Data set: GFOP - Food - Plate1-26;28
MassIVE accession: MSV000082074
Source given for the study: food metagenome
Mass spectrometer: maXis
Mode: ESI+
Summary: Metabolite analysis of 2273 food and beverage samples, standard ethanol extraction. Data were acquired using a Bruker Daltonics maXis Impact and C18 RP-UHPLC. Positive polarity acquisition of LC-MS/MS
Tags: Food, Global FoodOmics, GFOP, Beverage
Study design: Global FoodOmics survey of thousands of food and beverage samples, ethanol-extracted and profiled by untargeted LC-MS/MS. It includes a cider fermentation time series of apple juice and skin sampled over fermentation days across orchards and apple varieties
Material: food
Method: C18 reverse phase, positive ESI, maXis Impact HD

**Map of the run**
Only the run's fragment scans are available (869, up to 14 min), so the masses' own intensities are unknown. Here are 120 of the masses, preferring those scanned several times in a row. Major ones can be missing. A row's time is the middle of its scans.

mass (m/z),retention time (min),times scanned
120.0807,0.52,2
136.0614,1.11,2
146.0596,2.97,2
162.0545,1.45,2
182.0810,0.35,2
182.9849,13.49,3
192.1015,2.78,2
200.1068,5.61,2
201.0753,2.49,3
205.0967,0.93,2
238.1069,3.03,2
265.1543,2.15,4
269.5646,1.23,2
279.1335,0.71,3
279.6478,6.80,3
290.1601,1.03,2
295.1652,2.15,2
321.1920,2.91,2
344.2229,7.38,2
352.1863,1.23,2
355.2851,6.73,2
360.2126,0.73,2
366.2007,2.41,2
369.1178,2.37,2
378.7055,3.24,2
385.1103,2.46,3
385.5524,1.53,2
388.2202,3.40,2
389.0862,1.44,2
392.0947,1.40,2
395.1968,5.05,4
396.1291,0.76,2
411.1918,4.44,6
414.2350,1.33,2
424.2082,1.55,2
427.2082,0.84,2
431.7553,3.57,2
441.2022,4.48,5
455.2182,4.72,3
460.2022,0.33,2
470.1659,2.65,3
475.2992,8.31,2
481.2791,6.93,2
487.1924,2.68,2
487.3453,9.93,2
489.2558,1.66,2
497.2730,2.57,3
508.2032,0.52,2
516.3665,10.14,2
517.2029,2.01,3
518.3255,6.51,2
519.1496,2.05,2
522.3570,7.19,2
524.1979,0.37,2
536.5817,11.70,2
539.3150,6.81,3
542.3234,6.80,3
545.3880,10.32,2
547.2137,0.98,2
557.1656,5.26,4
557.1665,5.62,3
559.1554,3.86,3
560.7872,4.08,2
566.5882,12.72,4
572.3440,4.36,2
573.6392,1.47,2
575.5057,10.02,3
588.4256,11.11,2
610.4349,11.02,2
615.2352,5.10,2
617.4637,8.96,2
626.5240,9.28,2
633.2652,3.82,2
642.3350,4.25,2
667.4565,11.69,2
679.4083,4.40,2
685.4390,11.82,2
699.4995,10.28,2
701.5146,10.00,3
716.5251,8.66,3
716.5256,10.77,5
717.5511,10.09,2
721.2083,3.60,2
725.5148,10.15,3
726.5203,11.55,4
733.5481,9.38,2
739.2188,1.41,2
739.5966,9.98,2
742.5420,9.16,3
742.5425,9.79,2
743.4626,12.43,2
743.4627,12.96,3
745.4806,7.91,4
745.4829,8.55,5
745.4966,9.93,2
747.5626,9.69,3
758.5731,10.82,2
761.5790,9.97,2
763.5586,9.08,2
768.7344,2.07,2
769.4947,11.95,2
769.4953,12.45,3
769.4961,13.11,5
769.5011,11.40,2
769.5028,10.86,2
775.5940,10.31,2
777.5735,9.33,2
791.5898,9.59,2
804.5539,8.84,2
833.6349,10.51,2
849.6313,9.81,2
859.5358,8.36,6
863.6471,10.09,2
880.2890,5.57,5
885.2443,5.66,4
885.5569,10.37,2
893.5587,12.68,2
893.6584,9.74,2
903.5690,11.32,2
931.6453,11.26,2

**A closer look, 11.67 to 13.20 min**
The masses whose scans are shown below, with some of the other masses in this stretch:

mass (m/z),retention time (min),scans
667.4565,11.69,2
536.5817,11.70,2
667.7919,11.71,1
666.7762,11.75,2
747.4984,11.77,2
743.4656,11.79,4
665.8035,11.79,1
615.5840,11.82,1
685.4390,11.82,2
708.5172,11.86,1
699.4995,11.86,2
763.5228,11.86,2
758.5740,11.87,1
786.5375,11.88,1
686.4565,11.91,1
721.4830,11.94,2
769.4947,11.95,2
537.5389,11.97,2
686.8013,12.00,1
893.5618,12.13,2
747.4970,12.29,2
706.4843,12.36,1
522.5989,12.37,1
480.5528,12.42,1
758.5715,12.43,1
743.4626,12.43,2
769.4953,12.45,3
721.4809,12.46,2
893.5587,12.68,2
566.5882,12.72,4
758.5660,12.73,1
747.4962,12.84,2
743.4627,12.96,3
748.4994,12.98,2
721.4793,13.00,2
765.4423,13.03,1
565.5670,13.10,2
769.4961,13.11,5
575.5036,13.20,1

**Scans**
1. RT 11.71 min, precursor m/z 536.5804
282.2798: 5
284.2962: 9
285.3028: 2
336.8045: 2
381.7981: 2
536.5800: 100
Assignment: Best ion formula, uncertain: C36H74NO+. This scan alone may not settle the call. Estimated probability 0.81.
Chance of each structure for C36H73NO [M+H]+:
N-octadecyloctadecanamide, CCCCCCCCCCCCCCCCCCNC(=O)CCCCCCCCCCCCCCCCC, p=0.26
other, p=0.74
Peak formulas, by exact mass:
536.5800 C36H74NO+ precursor
284.2962 C18H38NO+
282.2798 C18H36NO+

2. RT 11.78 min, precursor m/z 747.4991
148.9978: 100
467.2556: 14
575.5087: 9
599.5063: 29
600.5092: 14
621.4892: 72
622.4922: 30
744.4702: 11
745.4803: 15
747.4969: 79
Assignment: Tentatively CCCCCC=CCC=CCCCCCCCC(=O)OCC(COP(=O)(O)OCC)OC(=O)CCCCCCCC=CCC=CCCCCC or a related isomer (C41H73O8P, [M+Na]+). Estimated probability 0.52. Class: Glycerophospholipids.
Peak formulas, by exact mass:
747.4969 C41H73NaO8P+ precursor
599.5063 C39H67O4+
148.9978 C2H7NaO4P+

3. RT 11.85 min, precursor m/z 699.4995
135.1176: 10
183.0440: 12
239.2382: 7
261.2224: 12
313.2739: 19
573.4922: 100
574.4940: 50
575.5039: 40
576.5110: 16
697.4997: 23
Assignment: The ion is C39H72O8P+. Estimated probability 0.92. Class: Glycerophospholipids.
Peak formulas, by exact mass:
576.5110 C37H68O4+•
575.5039 C37H67O4+
313.2739 C19H37O3+
261.2224 C18H29O+
239.2382 C16H31O+
183.0440 C12H7O2+
135.1176 C10H15+

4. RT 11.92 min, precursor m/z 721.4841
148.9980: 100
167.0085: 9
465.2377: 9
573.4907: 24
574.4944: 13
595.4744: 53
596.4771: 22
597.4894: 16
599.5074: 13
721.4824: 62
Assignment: Likely formula C39H71O8P ([M+Na]+, ion C39H71NaO8P+). Estimated probability 0.98. Class: Glycerophospholipids.
Peak formulas, by exact mass:
721.4824 C39H71NaO8P+ precursor
573.4907 C37H65O4+
465.2377 C23H39NaO6P+
167.0085 C2H9NaO5P+
148.9980 C2H7NaO4P+

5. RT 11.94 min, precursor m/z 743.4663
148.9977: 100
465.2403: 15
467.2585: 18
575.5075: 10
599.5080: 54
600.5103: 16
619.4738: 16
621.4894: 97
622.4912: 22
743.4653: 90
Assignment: Best ion formula, uncertain: C41H69NaO8P+. This scan alone may not settle the call.

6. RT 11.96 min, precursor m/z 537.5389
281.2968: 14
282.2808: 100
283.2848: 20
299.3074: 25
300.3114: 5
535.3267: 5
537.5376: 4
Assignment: Tentatively N-[2-(hexadecanoylamino)ethyl]hexadecanamide, CCCCCCCCCCCCCCCC(=O)NCCNC(=O)CCCCCCCCCCCCCCC or a related isomer (C34H68N2O2, [M+H]+). Estimated probability 0.68. Class: Fatty Acyls.
Peak formulas, by exact mass:
537.5376 C34H69N2O2+ precursor
299.3074 C18H39N2O+
282.2808 C18H36NO+
281.2968 C18H37N2+

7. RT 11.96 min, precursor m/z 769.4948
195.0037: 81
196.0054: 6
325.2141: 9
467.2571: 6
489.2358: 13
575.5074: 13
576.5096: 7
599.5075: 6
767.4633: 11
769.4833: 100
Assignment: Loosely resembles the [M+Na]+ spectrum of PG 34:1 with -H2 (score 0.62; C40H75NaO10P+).

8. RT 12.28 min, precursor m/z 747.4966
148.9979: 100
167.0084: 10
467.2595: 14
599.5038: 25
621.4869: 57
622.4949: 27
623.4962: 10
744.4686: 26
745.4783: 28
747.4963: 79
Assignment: Tentatively CCCCCC=CCC=CCCCCCCCC(=O)OCC(COP(=O)(O)OCC)OC(=O)CCCCCCCC=CCC=CCCCCC or a related isomer (C41H73O8P, [M+Na]+). Estimated probability 0.51. Class: Glycerophospholipids.
Peak formulas, by exact mass:
747.4963 C41H73NaO8P+ precursor
167.0084 C2H9NaO5P+
148.9979 C2H7NaO4P+

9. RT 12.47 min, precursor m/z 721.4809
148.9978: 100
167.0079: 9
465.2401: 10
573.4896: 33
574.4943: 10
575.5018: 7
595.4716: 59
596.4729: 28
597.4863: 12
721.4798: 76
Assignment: Likely formula C39H71O8P ([M+Na]+, ion C39H71NaO8P+). Estimated probability 0.99. Class: Glycerophospholipids.
Peak formulas, by exact mass:
721.4798 C39H71NaO8P+ precursor
597.4863 C37H66NaO4+
573.4896 C37H65O4+
465.2401 C23H39NaO6P+
167.0079 C2H9NaO5P+
148.9978 C2H7NaO4P+

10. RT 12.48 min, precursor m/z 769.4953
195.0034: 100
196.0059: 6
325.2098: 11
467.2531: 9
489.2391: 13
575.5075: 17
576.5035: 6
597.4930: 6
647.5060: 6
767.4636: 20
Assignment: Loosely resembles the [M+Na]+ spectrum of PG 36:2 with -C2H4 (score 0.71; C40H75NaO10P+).

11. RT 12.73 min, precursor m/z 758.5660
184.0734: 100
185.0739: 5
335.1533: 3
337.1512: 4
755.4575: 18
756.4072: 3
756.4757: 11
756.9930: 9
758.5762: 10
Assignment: PC 34:2, C42H80NO8P, [M+H]+; phosphatidylcholine by its class-specific fragments. Only the total of carbons and double bonds is known.
Peak formulas, by exact mass:
758.5762 C42H81NO8P+ precursor
184.0734 C5H15NO4P+

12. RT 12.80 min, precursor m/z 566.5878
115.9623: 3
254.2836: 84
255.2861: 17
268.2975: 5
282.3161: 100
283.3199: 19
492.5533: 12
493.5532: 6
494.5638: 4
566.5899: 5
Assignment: The ion is C37H76NO2+. Estimated probability 0.99.
Peak formulas, by exact mass:
566.5899 C37H76NO2+ precursor
282.3161 C19H40N+
254.2836 C17H36N+

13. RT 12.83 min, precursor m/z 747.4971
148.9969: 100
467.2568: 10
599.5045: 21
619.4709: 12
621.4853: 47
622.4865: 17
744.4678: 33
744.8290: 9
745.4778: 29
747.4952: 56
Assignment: Best ion formula, uncertain: C41H73NaO8P+. Estimated probability 0.62.
Chance of each structure for C41H73O8P [M+Na]+:
CCCCCC=CCC=CCCCCCCCC(=O)OCC(COP(=O)(O)OCC)OC(=O)CCCCCCCC=CCC=CCCCCC, p=0.20
CCCC=CCC=CCCCCCCCC(=O)OCC(COP(=O)(O)OCC)OC(=O)CCCCCCCCCC=CCC=CCCCCC, p=0.12
CCCCC=CCC=CCCCCCCCC(=O)OCC(COP(=O)(O)OCC)OC(=O)CCCCCCCC=CCC=CCCCCCC, p=0.04
other, p=0.64
Peak formulas, by exact mass:
747.4952 C41H73NaO8P+ precursor
467.2568 C25H40O6P+
148.9969 C2H7NaO4P+

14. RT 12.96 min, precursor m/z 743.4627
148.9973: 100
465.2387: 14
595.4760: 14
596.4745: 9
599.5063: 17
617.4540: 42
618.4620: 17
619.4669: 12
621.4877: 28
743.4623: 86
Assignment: Tentatively CCC=CCC=CCC=CCCCCCCCC(=O)OCC(COP(=O)(O)OCC)OC(=O)CCCCCCCC=CCC=CCC=CCC or a related isomer (C41H69O8P, [M+Na]+). Estimated probability 0.51. Class: Glycerophospholipids.
Peak formulas, by exact mass:
743.4623 C41H69NaO8P+ precursor
621.4877 C39H66NaO4+
619.4669 C39H64NaO4+
599.5063 C39H67O4+
148.9973 C2H7NaO4P+

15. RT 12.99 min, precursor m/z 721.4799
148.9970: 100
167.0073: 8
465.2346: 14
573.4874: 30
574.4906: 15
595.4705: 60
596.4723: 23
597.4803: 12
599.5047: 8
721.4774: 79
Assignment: Likely formula C39H71O8P ([M+Na]+, ion C39H71NaO8P+). Estimated probability 0.99. Class: Glycerophospholipids.
Peak formulas, by exact mass:
721.4774 C39H71NaO8P+ precursor
465.2346 C23H39NaO6P+
167.0073 C2H9NaO5P+
148.9970 C2H7NaO4P+

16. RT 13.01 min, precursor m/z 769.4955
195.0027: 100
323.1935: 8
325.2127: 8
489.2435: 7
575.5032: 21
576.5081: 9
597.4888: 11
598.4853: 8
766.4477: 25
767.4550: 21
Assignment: Likely formula C40H75O10P ([M+Na]+, ion C40H75NaO10P+). Estimated probability 0.76. Class: Glycerophospholipids. This scan alone may not settle the call.
Peak formulas, by exact mass:
195.0027 C3H9NaO6P+

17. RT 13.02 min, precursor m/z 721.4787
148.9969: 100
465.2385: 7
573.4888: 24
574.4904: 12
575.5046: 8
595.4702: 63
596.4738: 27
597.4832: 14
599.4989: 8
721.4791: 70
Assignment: Likely formula C39H71O8P ([M+Na]+, ion C39H71NaO8P+). Estimated probability 0.99. Class: Glycerophospholipids.
Peak formulas, by exact mass:
721.4791 C39H71NaO8P+ precursor
599.4989 C37H68NaO4+
597.4832 C37H66NaO4+
575.5046 C37H67O4+
465.2385 C23H39NaO6P+
148.9969 C2H7NaO4P+

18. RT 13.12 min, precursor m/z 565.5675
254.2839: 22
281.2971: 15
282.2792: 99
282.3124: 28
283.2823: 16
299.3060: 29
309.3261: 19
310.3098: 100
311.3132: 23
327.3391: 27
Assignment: Best ion formula, uncertain: C36H73N2O2+. This spectrum alone may not be enough to confirm it. Estimated probability 0.72.
Chance of each structure for C36H72N2O2 [M+H]+:
N-[2-(hexadecanoylamino)ethyl]octadecanamide, CCCCCCCCCCCCCCCCCC(=O)NCCNC(=O)CCCCCCCCCCCCCCC, p=0.10
CCCCCCCCCCCCCCCC(=O)NCCN(CC)C(=O)CCCCCCCCCCCCCCC (in silico), p=0.04
other, p=0.86
Peak formulas, by exact mass:
310.3098 C20H40NO+
309.3261 C20H41N2+
299.3060 C18H39N2O+
282.2792 C18H36NO+
254.2839 C17H36N+

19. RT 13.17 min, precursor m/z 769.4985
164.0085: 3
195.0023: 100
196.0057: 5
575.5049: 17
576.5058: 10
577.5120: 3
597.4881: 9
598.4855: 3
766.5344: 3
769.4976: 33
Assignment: Best ion formula, uncertain: C40H75NaO10P+.
Peak formulas, by exact mass:
769.4976 C40H75NaO10P+ precursor
575.5049 C37H67O4+
195.0023 C3H9NaO6P+

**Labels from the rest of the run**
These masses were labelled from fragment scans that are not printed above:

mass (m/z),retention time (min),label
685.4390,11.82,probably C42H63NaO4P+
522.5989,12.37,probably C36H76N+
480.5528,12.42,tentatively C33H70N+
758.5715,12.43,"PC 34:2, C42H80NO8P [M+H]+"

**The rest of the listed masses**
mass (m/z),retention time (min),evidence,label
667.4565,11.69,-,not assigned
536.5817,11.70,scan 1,tentatively C36H74NO+
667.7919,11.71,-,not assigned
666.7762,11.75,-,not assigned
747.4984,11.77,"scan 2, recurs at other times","tentatively CCCCCC=CCC=CCCCCCCCC(=O)OCC(COP(=O)(O)OCC)OC(=O)CCCCCCCC=CCC=CCCCCC or an isomer, C41H73O8P [M+Na]+ (perhaps background, or a peak's tail)"
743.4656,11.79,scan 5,tentatively C41H69NaO8P+
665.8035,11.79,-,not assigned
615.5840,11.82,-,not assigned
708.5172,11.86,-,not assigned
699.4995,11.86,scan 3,C39H72O8P+
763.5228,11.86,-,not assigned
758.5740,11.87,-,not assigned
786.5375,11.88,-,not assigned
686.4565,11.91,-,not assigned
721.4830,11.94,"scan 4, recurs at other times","probably C39H71O8P [M+Na]+ (perhaps background, or a peak's tail)"
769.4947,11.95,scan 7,not assigned
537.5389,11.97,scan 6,"tentatively N-[2-(hexadecanoylamino)ethyl]hexadecanamide or an isomer, C34H68N2O2 [M+H]+, usually a lab contaminant"
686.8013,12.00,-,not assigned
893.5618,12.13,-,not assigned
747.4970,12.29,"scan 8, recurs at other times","tentatively CCCCCC=CCC=CCCCCCCCC(=O)OCC(COP(=O)(O)OCC)OC(=O)CCCCCCCC=CCC=CCCCCC or an isomer, C41H73O8P [M+Na]+ (perhaps background, or a peak's tail)"
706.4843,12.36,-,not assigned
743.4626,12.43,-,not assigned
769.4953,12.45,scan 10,not assigned
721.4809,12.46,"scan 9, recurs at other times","probably C39H71O8P [M+Na]+ (perhaps background, or a peak's tail)"
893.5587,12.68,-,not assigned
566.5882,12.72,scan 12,C37H76NO2+
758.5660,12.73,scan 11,"PC 34:2, C42H80NO8P [M+H]+"
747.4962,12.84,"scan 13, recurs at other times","tentatively C41H73NaO8P+ (perhaps background, or a peak's tail)"
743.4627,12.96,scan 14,"tentatively CCC=CCC=CCC=CCCCCCCCC(=O)OCC(COP(=O)(O)OCC)OC(=O)CCCCCCCC=CCC=CCC=CCC or an isomer, C41H69O8P [M+Na]+"
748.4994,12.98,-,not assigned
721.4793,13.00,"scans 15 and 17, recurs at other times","probably C39H71O8P [M+Na]+ (perhaps background, or a peak's tail)"
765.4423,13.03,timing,probably [M+2Na-H]+ of the molecule that gives 743.4627 (C41H69O8P)
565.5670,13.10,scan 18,tentatively C36H73N2O2+
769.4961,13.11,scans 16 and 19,probably C40H75O10P [M+Na]+
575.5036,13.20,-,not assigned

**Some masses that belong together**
- At 12.96 min, 2 masses probably come from one molecule, tentatively CCC=CCC=CCC=CCCCCCCCC(=O)OCC(COP(=O)(O)OCC)OC(=O)CCCCCCCC=CCC=CCC=CCC or an isomer (C41H69O8P): 743.4627 [M+Na]+ and 765.4423 [M+2Na-H]+.